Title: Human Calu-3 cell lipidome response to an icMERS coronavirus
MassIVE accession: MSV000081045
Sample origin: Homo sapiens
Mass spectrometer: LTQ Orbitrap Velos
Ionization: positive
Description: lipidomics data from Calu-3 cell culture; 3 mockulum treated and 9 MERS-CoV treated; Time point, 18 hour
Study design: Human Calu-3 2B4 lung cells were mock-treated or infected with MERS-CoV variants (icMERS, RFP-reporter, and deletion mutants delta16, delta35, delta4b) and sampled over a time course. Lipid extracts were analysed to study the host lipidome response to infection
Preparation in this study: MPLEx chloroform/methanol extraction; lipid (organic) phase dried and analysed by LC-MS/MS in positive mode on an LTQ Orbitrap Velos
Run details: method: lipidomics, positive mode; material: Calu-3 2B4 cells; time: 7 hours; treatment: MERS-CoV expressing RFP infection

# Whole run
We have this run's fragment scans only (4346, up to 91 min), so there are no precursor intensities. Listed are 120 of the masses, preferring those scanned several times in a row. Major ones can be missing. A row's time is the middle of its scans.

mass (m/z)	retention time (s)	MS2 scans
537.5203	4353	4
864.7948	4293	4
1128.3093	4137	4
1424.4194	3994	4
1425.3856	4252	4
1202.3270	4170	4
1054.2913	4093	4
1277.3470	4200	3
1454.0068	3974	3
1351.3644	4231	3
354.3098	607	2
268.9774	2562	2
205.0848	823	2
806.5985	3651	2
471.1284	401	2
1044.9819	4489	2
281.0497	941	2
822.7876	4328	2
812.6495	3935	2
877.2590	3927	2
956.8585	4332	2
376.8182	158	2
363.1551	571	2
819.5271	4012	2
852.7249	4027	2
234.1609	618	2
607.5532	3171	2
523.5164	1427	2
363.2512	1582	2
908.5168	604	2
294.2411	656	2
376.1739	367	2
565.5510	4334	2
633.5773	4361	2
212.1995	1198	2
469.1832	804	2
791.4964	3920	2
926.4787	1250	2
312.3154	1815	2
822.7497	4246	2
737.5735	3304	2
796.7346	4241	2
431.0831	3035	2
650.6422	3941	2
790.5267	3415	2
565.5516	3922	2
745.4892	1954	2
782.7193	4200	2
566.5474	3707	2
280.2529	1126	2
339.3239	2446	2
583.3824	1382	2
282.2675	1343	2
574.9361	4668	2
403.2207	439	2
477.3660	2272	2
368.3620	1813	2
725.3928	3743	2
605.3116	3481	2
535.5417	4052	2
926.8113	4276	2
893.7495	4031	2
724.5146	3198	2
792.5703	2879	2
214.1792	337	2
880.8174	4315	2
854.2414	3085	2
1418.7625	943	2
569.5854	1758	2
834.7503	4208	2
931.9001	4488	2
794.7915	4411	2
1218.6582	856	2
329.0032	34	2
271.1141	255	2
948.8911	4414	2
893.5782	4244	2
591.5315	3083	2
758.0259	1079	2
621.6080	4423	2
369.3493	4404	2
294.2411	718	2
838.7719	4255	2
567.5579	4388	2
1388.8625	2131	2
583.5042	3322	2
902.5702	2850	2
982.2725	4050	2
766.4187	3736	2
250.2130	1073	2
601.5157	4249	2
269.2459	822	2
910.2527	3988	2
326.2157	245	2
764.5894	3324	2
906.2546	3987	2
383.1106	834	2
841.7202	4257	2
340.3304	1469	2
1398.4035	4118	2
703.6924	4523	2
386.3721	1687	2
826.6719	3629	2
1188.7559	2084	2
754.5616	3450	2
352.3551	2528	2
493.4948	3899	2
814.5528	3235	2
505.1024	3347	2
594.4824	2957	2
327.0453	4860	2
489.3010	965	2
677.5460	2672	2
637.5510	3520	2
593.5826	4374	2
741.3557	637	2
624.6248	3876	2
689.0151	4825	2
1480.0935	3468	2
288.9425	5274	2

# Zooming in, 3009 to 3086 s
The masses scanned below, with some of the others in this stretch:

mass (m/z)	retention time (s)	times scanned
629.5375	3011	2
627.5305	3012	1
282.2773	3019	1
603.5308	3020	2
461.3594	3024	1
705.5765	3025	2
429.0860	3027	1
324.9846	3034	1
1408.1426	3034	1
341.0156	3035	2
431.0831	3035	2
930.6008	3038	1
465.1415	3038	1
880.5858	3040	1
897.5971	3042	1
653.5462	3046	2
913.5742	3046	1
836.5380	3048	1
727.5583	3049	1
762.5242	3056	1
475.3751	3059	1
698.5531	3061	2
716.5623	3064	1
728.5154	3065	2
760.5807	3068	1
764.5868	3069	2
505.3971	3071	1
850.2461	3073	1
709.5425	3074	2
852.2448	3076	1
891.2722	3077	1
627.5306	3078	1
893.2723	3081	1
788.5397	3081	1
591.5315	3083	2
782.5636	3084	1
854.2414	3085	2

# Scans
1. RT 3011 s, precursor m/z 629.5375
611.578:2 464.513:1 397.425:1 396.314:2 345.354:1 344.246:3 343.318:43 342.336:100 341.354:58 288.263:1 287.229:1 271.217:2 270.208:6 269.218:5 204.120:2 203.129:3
Best ion formula, uncertain: C41H71O4+. The selected precursor is its M+2 isotope peak.

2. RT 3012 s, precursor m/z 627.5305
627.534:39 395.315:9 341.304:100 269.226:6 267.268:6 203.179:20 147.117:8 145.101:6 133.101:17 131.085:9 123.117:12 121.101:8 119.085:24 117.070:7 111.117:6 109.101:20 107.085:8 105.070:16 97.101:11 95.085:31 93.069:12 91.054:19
Best ion formula, uncertain: C41H71O4+.
Peak assignments: 627.534 precursor | 395.315 C24H43O4+ | 341.304 C21H41O3+ | 269.226 C20H29+ | 267.268 C18H35O+ | 203.179 C15H23+ | 147.117 C11H15+ | 145.101 C11H13+ | 133.101 C10H13+ | 131.085 C10H11+ | 123.117 C9H15+ | 121.101 C9H13+ | 119.085 C9H11+ | 117.070 C9H9+ | 111.117 C8H15+ | 109.101 C8H13+ | 107.085 C8H11+ | 105.070 C8H9+ | 97.101 C7H13+ | 95.085 C7H11+ | 93.069 C7H9+ | 91.054 C7H7+

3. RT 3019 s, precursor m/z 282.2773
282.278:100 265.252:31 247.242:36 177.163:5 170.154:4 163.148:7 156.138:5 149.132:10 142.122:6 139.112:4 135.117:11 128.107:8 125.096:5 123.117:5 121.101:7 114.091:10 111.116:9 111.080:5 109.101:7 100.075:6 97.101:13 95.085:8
Tentatively the lipid FA 18:1 amide (C18H35NO, [M+H]+). Confidence 0.61.
Peak assignments: 282.278 precursor | 265.252 C18H33O+ | 247.242 C18H31+ | 170.154 C10H20NO+ | 156.138 C9H18NO+ | 149.132 C11H17+ | 142.122 C8H16NO+ | 139.112 C9H15O+ | 135.117 C10H15+ | 128.107 C7H14NO+ | 125.096 C8H13O+ | 123.117 C9H15+ | 121.101 C9H13+ | 114.091 C6H12NO+ | 111.116 C8H15+ | 111.080 C7H11O+ | 109.101 C8H13+ | 100.075 C5H10NO+ | 97.101 C7H13+ | 95.085 C7H11+

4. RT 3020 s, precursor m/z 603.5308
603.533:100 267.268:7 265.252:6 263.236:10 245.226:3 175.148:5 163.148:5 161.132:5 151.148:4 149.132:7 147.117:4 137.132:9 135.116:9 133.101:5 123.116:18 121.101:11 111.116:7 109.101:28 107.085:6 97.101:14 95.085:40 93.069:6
Likely formula C39H72O5 ([M+H-H2O]+, ion C39H71O4+). Confidence 0.92. Likely class: Glycerolipids.
Peak assignments: 603.533 precursor | 267.268 C18H35O+ | 265.252 C18H33O+ | 263.236 C18H31O+ | 245.226 C18H29+ | 175.148 C13H19+ | 163.148 C12H19+ | 161.132 C12H17+ | 151.148 C11H19+ | 149.132 C11H17+ | 147.117 C11H15+ | 137.132 C10H17+ | 135.116 C10H15+ | 133.101 C10H13+ | 123.116 C9H15+ | 121.101 C9H13+ | 111.116 C8H15+ | 109.101 C8H13+ | 107.085 C8H11+ | 97.101 C7H13+ | 95.085 C7H11+ | 93.069 C7H9+

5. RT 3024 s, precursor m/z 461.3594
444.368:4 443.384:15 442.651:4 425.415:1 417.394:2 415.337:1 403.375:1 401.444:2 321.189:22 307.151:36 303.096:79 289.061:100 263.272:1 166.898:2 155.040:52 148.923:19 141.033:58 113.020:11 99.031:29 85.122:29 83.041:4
Ion formula C29H49O4+; adduct and structure open. This scan alone may not settle the call. Some main peaks are unassigned, so the spectrum may be mixed.

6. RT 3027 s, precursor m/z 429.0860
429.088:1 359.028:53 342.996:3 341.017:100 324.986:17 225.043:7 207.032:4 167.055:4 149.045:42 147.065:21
Reads as siloxane background ion. Confidence 0.95.

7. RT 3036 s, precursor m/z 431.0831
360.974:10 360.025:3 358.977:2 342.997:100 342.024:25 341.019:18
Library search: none. Formula candidates: C21H16N2NaO7+, score 0.10.

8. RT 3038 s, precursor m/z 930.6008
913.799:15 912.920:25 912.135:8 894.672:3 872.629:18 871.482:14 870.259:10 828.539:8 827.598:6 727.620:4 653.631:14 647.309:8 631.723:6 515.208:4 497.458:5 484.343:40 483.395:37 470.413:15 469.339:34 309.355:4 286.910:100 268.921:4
Best ion formula, uncertain: C49H89NO13P+.

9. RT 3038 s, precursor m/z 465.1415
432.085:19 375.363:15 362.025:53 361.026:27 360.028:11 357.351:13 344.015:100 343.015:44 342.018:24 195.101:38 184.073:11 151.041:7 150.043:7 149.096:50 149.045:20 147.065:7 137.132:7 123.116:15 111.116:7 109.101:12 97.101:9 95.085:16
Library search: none. No confident formula. Fragments with one fitting formula: 149.096 C10H13O+, 137.132 C10H17+, 123.116 C9H15+, 111.116 C8H15+, 109.101 C8H13+, 97.101 C7H13+, 95.085 C7H11+.

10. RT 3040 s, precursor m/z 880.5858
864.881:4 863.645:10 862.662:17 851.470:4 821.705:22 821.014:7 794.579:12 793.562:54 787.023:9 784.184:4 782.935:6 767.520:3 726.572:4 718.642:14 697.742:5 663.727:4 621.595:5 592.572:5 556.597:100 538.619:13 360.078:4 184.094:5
Best ion formula, uncertain: C45H87NO13P+.

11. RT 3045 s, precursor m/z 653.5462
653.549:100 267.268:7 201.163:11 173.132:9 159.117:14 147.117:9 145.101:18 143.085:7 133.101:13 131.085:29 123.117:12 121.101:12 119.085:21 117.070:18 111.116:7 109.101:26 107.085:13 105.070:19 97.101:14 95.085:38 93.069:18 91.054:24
Ion formula C43H73O4+; adduct and structure open. Confidence 0.98. Likely class: Glycerolipids.
Peak assignments: 653.549 precursor | 267.268 C18H35O+ | 201.163 C15H21+ | 173.132 C13H17+ | 159.117 C12H15+ | 147.117 C11H15+ | 145.101 C11H13+ | 143.085 C11H11+ | 133.101 C10H13+ | 131.085 C10H11+ | 123.117 C9H15+ | 121.101 C9H13+ | 119.085 C9H11+ | 117.070 C9H9+ | 111.116 C8H15+ | 109.101 C8H13+ | 107.085 C8H11+ | 105.070 C8H9+ | 97.101 C7H13+ | 95.085 C7H11+ | 93.069 C7H9+ | 91.054 C7H7+

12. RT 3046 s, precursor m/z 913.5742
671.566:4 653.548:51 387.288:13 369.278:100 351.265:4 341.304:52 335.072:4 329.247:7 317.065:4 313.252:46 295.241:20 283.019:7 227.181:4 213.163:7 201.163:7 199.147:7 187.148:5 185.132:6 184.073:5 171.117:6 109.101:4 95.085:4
Likely formula C49H85O13P ([M+H]+, ion C49H86O13P+). Confidence 0.98. Likely class: Glycerophospholipids.
Peak assignments: 387.288 C25H39O3+ | 369.278 C25H37O2+ | 341.304 C21H41O3+ | 335.072 C9H20O11P+ | 329.247 C22H33O2+ | 313.252 C22H33O+ | 295.241 C22H31+ | 213.163 C16H21+ | 201.163 C15H21+ | 199.147 C15H19+ | 187.148 C14H19+ | 185.132 C14H17+ | 171.117 C13H15+ | 109.101 C8H13+ | 95.085 C7H11+

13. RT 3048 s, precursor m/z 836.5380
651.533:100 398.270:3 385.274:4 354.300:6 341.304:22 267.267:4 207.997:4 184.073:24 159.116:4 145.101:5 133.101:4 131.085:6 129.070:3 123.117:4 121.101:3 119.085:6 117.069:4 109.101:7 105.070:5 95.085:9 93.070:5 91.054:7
Level 3: PS 40:6 | C46H78NO10P | [M+H]+. Sum composition; the individual chains are not resolved.
Peak assignments: 385.274 C25H37O3+ | 354.300 C21H40NO3+ | 341.304 C21H41O3+ | 159.116 C12H15+ | 145.101 C11H13+ | 133.101 C10H13+ | 131.085 C10H11+ | 119.085 C9H11+ | 109.101 C8H13+ | 105.070 C8H9+ | 95.085 C7H11+ | 93.070 C7H9+ | 91.054 C7H7+

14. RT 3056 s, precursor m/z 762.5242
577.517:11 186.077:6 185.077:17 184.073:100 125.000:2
Likely formula C40H76NO10P ([M+H]+, ion C40H77NO10P+). Confidence 0.97. Likely class: Glycerophospholipids.
Peak assignments: 577.517 C37H69O4+ | 184.073 C5H15NO4P+

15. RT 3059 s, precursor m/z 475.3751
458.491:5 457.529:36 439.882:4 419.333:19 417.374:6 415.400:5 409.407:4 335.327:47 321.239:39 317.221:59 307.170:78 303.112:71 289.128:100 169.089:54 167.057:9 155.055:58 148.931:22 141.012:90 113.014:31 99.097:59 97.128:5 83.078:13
Ion formula C30H51O4+; adduct and structure open. This scan alone may not settle the call. Some main peaks are unassigned, so the spectrum may be mixed.

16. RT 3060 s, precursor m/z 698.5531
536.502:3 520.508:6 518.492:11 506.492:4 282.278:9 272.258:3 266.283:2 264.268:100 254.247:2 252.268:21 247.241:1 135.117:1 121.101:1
Level 3: HexCer 18:1;O2/16:1 | C40H75NO8 | [M+H]+. Double-bond positions are not determined.
Peak assignments: 520.508 C34H66NO2+ | 518.492 C34H64NO2+ | 282.278 C18H36NO+ | 264.268 C18H34N+ | 252.268 C17H34N+

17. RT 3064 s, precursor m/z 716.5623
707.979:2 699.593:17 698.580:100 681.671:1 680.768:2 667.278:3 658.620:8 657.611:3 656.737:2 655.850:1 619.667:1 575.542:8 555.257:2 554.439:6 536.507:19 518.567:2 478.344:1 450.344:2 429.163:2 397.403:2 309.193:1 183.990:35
Best ion formula, uncertain: C40H78NO9+. This scan alone may not settle the call. Some main peaks are unassigned, so the spectrum may be mixed.

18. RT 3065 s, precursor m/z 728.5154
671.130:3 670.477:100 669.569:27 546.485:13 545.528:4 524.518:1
Likely formula C38H76NO8P ([M+Na]+, ion C38H76NNaO8P+). Confidence 0.80. Likely class: Glycerophospholipids. This scan alone may not settle the call.
Peak assignments: 546.485 C33H65NNaO3+ | 545.528 C37H69O2+

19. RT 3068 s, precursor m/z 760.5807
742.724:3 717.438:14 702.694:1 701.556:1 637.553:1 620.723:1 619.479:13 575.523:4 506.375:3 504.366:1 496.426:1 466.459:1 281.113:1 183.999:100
Best ion formula, uncertain: C42H83NO8P+. This scan alone may not settle the call.

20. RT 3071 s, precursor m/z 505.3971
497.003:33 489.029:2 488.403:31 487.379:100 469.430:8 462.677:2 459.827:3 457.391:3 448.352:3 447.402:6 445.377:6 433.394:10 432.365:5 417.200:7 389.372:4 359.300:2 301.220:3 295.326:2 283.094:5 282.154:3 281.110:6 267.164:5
Ion formula C30H53N2O4+; adduct and structure open. This scan alone may not settle the call.

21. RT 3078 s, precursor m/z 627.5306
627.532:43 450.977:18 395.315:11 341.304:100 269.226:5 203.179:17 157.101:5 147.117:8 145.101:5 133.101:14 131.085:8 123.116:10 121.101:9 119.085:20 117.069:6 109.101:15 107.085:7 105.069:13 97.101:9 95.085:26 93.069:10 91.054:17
Best ion formula, uncertain: C41H71O4+.
Peak assignments: 627.532 precursor | 395.315 C24H43O4+ | 341.304 C21H41O3+ | 269.226 C20H29+ | 203.179 C15H23+ | 157.101 C12H13+ | 147.117 C11H15+ | 145.101 C11H13+ | 133.101 C10H13+ | 131.085 C10H11+ | 123.116 C9H15+ | 121.101 C9H13+ | 119.085 C9H11+ | 117.069 C9H9+ | 109.101 C8H13+ | 107.085 C8H11+ | 105.069 C8H9+ | 97.101 C7H13+ | 95.085 C7H11+ | 93.069 C7H9+ | 91.054 C7H7+

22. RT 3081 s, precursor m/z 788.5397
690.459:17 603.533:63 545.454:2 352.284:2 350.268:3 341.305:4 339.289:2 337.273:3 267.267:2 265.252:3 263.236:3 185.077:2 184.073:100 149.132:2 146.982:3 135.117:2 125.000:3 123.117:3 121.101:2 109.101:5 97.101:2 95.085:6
Likely formula C42H78NO10P ([M+H]+, ion C42H79NO10P+). Confidence 0.96. Likely class: Glycerophospholipids.
Peak assignments: 690.459 C40H67O7P+• | 603.533 C39H71O4+ | 184.073 C5H15NO4P+ | 109.101 C8H13+ | 95.085 C7H11+

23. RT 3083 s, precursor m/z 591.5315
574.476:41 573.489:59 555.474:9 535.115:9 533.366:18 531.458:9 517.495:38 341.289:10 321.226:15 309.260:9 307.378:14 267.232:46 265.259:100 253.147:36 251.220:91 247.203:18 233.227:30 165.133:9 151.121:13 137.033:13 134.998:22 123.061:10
Ion formula C38H71O4+; adduct and structure open. This scan alone may not settle the call.

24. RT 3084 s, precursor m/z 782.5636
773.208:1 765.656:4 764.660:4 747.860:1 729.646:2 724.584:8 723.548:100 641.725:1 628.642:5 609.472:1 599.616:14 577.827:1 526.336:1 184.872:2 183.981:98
Best ion formula, uncertain: C42H82NNaO8P+. This scan alone may not settle the call.

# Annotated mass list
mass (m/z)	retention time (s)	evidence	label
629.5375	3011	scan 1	perhaps an isotope peak of C41H71O4+
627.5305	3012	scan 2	tentatively C41H71O4+
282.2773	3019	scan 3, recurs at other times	tentatively FA 18:1 amide, C18H35NO [M+H]+, usually a lab contaminant (perhaps background, or a peak's tail)
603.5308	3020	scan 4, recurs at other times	probably C39H72O5 [M+H-H2O]+ (perhaps background, or a peak's tail)
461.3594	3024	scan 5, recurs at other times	probably C29H49O4+ (the spectrum may be mixed) (perhaps background, or a peak's tail)
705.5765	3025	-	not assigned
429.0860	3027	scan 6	probably a siloxane background ion
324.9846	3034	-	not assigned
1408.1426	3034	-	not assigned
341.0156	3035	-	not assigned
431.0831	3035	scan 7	not assigned
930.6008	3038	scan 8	tentatively C49H89NO13P+
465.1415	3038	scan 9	not assigned
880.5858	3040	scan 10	tentatively C45H87NO13P+
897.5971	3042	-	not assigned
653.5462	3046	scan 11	C43H73O4+
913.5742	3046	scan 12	probably C49H85O13P [M+H]+
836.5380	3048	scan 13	PS 40:6, C46H78NO10P [M+H]+
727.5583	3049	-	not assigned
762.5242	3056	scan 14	probably C40H76NO10P [M+H]+
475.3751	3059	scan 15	probably C30H51O4+ (the spectrum may be mixed)
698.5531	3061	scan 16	HexCer 18:1;O2/16:1, C40H75NO8 [M+H]+
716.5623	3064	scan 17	tentatively C40H78NO9+ (the spectrum may be mixed)
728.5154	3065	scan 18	probably C38H76NO8P [M+Na]+
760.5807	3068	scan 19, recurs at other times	tentatively C42H83NO8P+ (perhaps background, or a peak's tail)
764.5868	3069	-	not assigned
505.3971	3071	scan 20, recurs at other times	probably C30H53N2O4+ (perhaps background, or a peak's tail)
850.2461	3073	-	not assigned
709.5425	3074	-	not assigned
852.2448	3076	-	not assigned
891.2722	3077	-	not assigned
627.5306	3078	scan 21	tentatively C41H71O4+
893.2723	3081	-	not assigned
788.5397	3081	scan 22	probably C42H78NO10P [M+H]+
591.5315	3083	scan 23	probably C38H71O4+
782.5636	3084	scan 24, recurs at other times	tentatively C42H82NNaO8P+ (perhaps background, or a peak's tail)
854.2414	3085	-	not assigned